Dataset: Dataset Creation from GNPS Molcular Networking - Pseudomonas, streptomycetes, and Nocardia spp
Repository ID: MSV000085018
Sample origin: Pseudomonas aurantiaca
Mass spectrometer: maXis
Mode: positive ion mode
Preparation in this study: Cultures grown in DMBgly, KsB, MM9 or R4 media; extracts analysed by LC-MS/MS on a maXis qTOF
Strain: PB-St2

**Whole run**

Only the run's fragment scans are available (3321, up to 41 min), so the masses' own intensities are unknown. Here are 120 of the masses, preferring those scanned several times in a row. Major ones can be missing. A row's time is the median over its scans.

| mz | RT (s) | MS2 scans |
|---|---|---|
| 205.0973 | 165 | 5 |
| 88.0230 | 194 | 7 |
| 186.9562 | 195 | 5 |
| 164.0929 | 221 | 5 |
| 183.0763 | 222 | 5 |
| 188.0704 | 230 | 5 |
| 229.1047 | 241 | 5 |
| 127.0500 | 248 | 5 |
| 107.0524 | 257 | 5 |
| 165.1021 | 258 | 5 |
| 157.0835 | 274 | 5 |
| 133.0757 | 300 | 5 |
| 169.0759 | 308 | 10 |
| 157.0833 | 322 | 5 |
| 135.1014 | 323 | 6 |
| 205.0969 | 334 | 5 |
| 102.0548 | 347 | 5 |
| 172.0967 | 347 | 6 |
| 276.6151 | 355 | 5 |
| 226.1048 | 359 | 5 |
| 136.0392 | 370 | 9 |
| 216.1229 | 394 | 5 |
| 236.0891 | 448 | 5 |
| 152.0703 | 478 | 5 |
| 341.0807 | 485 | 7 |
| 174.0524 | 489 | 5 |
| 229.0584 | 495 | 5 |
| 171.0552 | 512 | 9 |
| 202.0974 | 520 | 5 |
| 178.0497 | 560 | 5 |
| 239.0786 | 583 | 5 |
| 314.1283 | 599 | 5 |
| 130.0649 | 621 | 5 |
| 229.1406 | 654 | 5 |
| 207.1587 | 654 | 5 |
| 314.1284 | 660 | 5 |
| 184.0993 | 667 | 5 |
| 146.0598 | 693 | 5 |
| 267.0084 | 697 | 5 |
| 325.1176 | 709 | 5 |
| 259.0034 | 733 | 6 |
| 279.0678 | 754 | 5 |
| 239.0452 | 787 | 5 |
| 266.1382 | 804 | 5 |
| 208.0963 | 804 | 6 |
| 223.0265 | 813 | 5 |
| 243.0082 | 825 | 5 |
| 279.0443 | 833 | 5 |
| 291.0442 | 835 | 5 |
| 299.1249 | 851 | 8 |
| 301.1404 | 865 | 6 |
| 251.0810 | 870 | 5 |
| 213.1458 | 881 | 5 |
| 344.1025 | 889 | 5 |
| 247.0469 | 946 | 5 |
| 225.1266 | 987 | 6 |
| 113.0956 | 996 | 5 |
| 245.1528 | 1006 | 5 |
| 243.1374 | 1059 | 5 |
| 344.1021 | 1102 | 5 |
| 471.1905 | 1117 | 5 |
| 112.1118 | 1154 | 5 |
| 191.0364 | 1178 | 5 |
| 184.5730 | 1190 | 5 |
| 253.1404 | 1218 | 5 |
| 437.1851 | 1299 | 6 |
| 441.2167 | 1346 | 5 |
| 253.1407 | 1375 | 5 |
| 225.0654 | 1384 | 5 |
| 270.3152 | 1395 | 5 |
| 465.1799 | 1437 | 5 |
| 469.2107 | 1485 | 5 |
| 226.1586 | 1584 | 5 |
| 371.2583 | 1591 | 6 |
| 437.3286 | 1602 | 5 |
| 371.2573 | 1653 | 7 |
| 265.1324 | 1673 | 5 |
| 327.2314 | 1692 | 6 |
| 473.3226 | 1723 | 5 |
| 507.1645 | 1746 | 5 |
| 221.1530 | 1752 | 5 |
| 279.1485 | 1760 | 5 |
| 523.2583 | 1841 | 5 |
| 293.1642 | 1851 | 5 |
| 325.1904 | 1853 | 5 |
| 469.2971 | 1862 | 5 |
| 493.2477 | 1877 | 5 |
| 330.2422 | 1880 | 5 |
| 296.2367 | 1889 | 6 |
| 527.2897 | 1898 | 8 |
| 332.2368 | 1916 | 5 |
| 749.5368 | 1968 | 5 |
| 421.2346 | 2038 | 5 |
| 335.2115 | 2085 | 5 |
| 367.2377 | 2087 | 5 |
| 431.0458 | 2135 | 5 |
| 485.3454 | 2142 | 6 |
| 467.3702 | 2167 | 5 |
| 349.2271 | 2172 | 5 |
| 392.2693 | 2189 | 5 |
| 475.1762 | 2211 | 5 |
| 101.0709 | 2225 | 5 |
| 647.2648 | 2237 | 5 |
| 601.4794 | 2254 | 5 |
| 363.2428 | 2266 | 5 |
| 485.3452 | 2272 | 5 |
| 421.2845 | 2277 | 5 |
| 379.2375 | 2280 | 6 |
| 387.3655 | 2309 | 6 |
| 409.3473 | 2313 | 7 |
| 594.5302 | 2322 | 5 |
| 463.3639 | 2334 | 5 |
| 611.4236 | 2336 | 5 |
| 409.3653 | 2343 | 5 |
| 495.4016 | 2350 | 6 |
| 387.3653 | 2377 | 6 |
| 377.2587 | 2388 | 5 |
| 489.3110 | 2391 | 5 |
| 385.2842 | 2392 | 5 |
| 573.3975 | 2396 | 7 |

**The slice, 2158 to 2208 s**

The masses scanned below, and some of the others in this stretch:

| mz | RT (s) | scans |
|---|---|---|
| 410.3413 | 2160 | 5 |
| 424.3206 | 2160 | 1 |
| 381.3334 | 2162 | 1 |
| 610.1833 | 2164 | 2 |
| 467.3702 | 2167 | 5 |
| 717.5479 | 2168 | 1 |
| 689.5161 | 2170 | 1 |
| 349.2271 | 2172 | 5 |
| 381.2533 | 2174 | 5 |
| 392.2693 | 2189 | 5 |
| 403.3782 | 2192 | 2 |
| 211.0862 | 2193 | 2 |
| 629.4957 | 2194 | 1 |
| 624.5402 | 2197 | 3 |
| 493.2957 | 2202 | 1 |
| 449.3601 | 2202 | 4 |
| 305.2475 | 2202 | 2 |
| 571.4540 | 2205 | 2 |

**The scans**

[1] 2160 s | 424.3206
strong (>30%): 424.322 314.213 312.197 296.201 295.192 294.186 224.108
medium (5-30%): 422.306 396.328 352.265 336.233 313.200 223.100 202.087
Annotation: Neutral losses: CO to 396.328. Formula candidates: C28H42NO2+, score 0.65. If C28H42NO2+: assigned product ions: 396.328 C27H42NO+, 352.265 C24H34NO+, 336.233 C23H30NO+, 314.213 C20H28NO2+, 312.197 C20H26NO2+, 296.201 C20H26NO+, 294.186 C20H24NO+, 224.108 C15H14NO+, 202.087 C12H12NO2+.

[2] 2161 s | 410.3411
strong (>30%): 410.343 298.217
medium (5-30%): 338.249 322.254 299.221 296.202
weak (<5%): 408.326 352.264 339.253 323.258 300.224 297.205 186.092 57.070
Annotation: Best ion formula, uncertain: C28H44NO+. Estimated probability 0.68.
Peaks:
  410.343: C28H44NO+ (precursor)
  338.249: C23H32NO+ (C5H12 lost)
  322.254: C23H32N+ (C5H12O lost)
  298.217: C20H28NO+
  296.202: C20H26NO+
  186.092: C12H12NO+

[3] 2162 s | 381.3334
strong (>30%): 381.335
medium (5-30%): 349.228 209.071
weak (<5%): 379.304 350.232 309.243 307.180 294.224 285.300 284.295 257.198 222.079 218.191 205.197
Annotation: No confident match or formula.

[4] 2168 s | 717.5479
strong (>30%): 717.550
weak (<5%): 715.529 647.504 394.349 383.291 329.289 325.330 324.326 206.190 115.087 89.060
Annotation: Fragments with one fitting formula: 115.087 C5H11N2O+, 89.060 C4H9O2+. Often a marker: 89.060 (polyethylene glycol unit); isomers are possible.

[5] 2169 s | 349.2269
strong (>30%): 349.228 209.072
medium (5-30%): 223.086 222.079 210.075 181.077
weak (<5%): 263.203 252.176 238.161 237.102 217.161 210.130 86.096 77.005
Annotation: Formula candidates: C23H29N2O+, score 0.80. Top candidate: [M+H]+ of C23H28N2O. If C23H29N2O+: fragments: 223.086 C14H11N2O+, 209.072 C13H9N2O+, 181.077 C12H9N2+.

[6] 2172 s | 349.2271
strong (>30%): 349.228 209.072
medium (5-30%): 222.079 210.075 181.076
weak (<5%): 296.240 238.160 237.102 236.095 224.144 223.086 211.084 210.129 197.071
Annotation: Precursor ion composition C23H29N2O+; no structure assigned.
Peaks:
  349.228: C23H29N2O+ (precursor)
  222.079: C14H10N2O+•
  209.072: C13H9N2O+
  181.076: C12H9N2+

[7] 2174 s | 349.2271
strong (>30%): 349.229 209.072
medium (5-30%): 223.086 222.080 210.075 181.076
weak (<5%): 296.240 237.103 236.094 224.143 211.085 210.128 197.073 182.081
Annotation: Formula only (level 4): ion C23H29N2O+; adduct uncertain.
Peaks:
  349.229: C23H29N2O+ (precursor)
  222.080: C14H10N2O+•
  209.072: C13H9N2O+
  181.076: C12H9N2+

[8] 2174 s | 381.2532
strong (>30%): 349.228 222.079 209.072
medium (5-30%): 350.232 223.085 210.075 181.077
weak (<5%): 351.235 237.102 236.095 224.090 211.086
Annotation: Ion C24H33N2O2+, likely [M+H]+ of C24H32N2O2; structure open. Estimated probability 0.73.
Peaks:
  349.228: C23H29N2O+ (CH4O lost)
  222.079: C14H10N2O+•
  209.072: C13H9N2O+
  181.077: C12H9N2+

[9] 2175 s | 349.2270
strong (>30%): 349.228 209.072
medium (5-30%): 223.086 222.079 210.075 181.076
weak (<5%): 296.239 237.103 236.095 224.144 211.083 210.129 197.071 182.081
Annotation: Formula only (level 4): ion C23H29N2O+; adduct uncertain.
Peaks:
  349.228: C23H29N2O+ (precursor)
  222.079: C14H10N2O+•
  209.072: C13H9N2O+
  181.076: C12H9N2+

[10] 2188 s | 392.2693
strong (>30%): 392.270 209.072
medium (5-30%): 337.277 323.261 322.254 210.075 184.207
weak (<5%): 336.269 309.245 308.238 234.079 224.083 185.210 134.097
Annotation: Ion C25H34N3O+, likely [M+H]+ of C25H33N3O; structure open. Estimated probability 0.86.
Peaks:
  392.270: C25H34N3O+ (precursor)
  336.269: C24H34N+ (CN2O lost)
  323.261: C23H33N+•
  322.254: C23H32N+ (C2H2N2O lost)
  308.238: C22H30N+ (C3H4N2O lost)
  224.083: C13H10N3O+
  209.072: C13H9N2O+
  184.207: C12H26N+
  134.097: C9H12N+

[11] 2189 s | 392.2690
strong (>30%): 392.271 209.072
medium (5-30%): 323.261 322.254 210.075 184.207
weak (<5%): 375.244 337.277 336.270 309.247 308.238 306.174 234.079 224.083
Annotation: Ion C25H34N3O+, likely [M+H]+ of C25H33N3O; structure open. Estimated probability 0.86.
Peaks:
  392.271: C25H34N3O+ (precursor)
  375.244: C25H31N2O+ (NH3 lost)
  336.270: C24H34N+ (CN2O lost)
  323.261: C23H33N+•
  322.254: C23H32N+ (C2H2N2O lost)
  308.238: C22H30N+ (C3H4N2O lost)
  224.083: C13H10N3O+
  209.072: C13H9N2O+
  184.207: C12H26N+

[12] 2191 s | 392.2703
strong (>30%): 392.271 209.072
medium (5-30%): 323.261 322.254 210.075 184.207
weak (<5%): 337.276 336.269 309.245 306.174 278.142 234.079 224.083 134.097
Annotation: Ion C25H34N3O+, likely [M+H]+ of C25H33N3O; structure open. Estimated probability 0.86.
Peaks:
  392.271: C25H34N3O+ (precursor)
  336.269: C24H34N+ (CN2O lost)
  323.261: C23H33N+•
  322.254: C23H32N+ (C2H2N2O lost)
  234.079: C15H10N2O+•
  224.083: C13H10N3O+
  209.072: C13H9N2O+
  184.207: C12H26N+
  134.097: C9H12N+

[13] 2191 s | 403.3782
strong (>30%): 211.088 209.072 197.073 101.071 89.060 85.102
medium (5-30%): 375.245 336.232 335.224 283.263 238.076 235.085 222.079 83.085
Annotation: Fragments with one fitting formula: 101.071 C4H9N2O+, 89.060 C4H9O2+, 85.102 C6H13+, 83.085 C6H11+. Often a marker: 89.060 (polyethylene glycol unit); isomers are possible.

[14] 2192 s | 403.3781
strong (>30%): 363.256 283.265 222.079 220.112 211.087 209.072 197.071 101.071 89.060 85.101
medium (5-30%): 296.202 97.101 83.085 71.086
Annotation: Fragments with one fitting formula: 101.071 C4H9N2O+, 97.101 C7H13+, 89.060 C4H9O2+, 85.101 C6H13+, 83.085 C6H11+, 71.086 C5H11+. Often a marker: 89.060 (polyethylene glycol unit); isomers are possible.

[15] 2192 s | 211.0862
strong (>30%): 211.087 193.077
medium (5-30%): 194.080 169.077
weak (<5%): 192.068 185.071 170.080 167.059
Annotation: Ion formula C13H11N2O+; adduct and structure open. Estimated probability 1.00.
Peaks:
  211.087: C13H11N2O+ (precursor)
  193.077: C13H9N2+ (H2O lost)
  185.071: C11H9N2O+ (C2H2 lost)
  169.077: C11H9N2+ (C2H2O lost)

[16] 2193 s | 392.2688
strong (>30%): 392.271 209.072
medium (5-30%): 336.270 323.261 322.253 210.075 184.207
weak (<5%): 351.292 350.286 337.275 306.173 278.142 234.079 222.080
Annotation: Ion C25H34N3O+, likely [M+H]+ of C25H33N3O; structure open. Estimated probability 0.86.
Peaks:
  392.271: C25H34N3O+ (precursor)
  336.270: C24H34N+ (CN2O lost)
  323.261: C23H33N+•
  322.253: C23H32N+ (C2H2N2O lost)
  209.072: C13H9N2O+
  184.207: C12H26N+

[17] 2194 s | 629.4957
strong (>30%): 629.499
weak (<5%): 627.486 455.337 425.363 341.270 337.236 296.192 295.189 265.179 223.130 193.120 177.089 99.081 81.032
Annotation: Fragments with one fitting formula: 99.081 C6H11O+.

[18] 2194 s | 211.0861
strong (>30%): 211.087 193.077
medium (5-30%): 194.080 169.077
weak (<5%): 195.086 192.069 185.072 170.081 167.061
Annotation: Ion formula C13H11N2O+; adduct and structure open. Estimated probability 1.00.
Peaks:
  211.087: C13H11N2O+ (precursor)
  193.077: C13H9N2+ (H2O lost)
  185.072: C11H9N2O+ (C2H2 lost)
  169.077: C11H9N2+ (C2H2O lost)

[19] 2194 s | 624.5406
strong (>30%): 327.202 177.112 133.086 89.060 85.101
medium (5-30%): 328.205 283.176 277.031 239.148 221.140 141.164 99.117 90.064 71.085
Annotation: Best ion formula, uncertain: C34H74NO8+. Estimated probability 0.68. Likely class: Organooxygen compounds.
Peaks:
  327.202: C14H31O8+
  283.176: C12H27O7+
  239.148: C10H23O6+
  141.164: C10H21+
  99.117: C7H15+
  85.101: C6H13+
  71.085: C5H11+
Possible structures for C34H70O8 [M+NH4]+ (probability):
  CCCCCCCCCCOCCOCCOCCOCCOCCOCCOCCOCCCCCCCCCC 30%
  CC(C)CCCC(C)CCCC(C)CCCC(C)CCOCCOCCOCCOCCOCCOCCOCCO 6%
  CCCCCCCCCCCCCCCCCCCCOCCOCCOCCOCCOCCOCCOCCO (in silico) 6%
  something else 58%

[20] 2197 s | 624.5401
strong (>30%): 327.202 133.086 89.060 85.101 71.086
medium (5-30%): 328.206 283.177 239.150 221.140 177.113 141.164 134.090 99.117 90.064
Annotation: Best ion formula, uncertain: C34H74NO8+. Estimated probability 0.68. Likely class: Organooxygen compounds.
Peaks:
  327.202: C14H31O8+
  283.177: C12H27O7+
  239.150: C10H23O6+
  141.164: C10H21+
  99.117: C7H15+
  85.101: C6H13+
  71.086: C5H11+
Possible structures for C34H70O8 [M+NH4]+ (probability):
  CCCCCCCCCCOCCOCCOCCOCCOCCOCCOCCOCCCCCCCCCC 30%
  CC(C)CCCC(C)CCCC(C)CCCC(C)CCOCCOCCOCCOCCOCCOCCOCCO 6%
  CCCCCCCCCCCCCCCCCCCCOCCOCCOCCOCCOCCOCCOCCO (in silico) 6%
  something else 58%

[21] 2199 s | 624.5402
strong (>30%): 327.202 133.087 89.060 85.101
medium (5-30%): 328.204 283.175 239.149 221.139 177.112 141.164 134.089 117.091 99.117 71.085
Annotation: Best ion formula, uncertain: C34H74NO8+. Estimated probability 0.68. Likely class: Organooxygen compounds.
Peaks:
  327.202: C14H31O8+
  283.175: C12H27O7+
  239.149: C10H23O6+
  141.164: C10H21+
  117.091: C6H13O2+
  99.117: C7H15+
  85.101: C6H13+
  71.085: C5H11+
Possible structures for C34H70O8 [M+NH4]+ (probability):
  CCCCCCCCCCOCCOCCOCCOCCOCCOCCOCCOCCCCCCCCCC 30%
  CC(C)CCCC(C)CCCC(C)CCCC(C)CCOCCOCCOCCOCCOCCOCCOCCO 6%
  CCCCCCCCCCCCCCCCCCCCOCCOCCOCCOCCOCCOCCOCCO (in silico) 6%
  something else 58%

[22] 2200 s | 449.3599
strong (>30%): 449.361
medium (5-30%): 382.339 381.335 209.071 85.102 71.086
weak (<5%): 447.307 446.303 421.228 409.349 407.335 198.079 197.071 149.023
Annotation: Fragments with one fitting formula: 85.102 C6H13+, 71.086 C5H11+.

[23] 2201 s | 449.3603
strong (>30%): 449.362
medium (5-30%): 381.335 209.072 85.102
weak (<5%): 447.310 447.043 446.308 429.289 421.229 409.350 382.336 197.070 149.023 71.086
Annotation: Fragments with one fitting formula: 85.102 C6H13+, 71.086 C5H11+.

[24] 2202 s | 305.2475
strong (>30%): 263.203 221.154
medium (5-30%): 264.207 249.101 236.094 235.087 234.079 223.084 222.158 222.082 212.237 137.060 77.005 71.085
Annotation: Ion C20H33O2+, likely [M+H]+ of C20H32O2; structure open. Estimated probability 0.83.
Peaks:
  221.154: C14H21O2+ (C6H12 lost)
  137.060: C8H9O2+
  71.085: C5H11+

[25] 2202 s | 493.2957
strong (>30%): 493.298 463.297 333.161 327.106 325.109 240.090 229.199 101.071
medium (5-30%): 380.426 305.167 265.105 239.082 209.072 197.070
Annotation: Fragments with one fitting formula: 101.071 C4H9N2O+.

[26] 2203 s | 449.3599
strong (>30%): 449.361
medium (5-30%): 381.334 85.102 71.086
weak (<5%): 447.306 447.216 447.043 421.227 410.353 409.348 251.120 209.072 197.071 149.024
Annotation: Fragments with one fitting formula: 85.102 C6H13+, 71.086 C5H11+.

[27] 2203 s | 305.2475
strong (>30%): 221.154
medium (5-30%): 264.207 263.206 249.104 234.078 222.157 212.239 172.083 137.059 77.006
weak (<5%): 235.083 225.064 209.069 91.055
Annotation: Ion C20H33O2+, likely [M+H]+ of C20H32O2; structure open. Estimated probability 0.80.
Peaks:
  221.154: C14H21O2+ (C6H12 lost)
  137.059: C8H9O2+

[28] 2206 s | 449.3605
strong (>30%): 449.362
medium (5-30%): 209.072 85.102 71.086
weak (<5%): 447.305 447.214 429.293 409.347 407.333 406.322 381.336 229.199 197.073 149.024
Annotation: Fragments with one fitting formula: 85.102 C6H13+, 71.086 C5H11+.

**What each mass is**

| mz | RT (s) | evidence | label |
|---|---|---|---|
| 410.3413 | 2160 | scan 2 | tentatively C28H44NO+ |
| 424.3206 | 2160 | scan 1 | unlabelled |
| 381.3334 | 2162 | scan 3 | unlabelled |
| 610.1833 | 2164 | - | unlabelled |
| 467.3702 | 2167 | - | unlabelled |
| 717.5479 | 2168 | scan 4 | unlabelled |
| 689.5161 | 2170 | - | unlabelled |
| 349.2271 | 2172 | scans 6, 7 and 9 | C23H29N2O+ |
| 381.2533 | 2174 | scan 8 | probably C24H32N2O2 [M+H]+ |
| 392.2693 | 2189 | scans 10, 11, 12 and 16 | probably C25H33N3O [M+H]+ |
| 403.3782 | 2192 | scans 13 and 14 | unlabelled |
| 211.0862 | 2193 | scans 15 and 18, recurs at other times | C13H11N2O+ (perhaps background, or a peak's tail) |
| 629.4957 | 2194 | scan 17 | unlabelled |
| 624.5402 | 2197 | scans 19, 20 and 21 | tentatively C34H74NO8+ |
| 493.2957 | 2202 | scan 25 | unlabelled |
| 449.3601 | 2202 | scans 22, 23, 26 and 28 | unlabelled |
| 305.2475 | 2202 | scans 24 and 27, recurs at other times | probably C20H32O2 [M+H]+ (perhaps background, or a peak's tail) |
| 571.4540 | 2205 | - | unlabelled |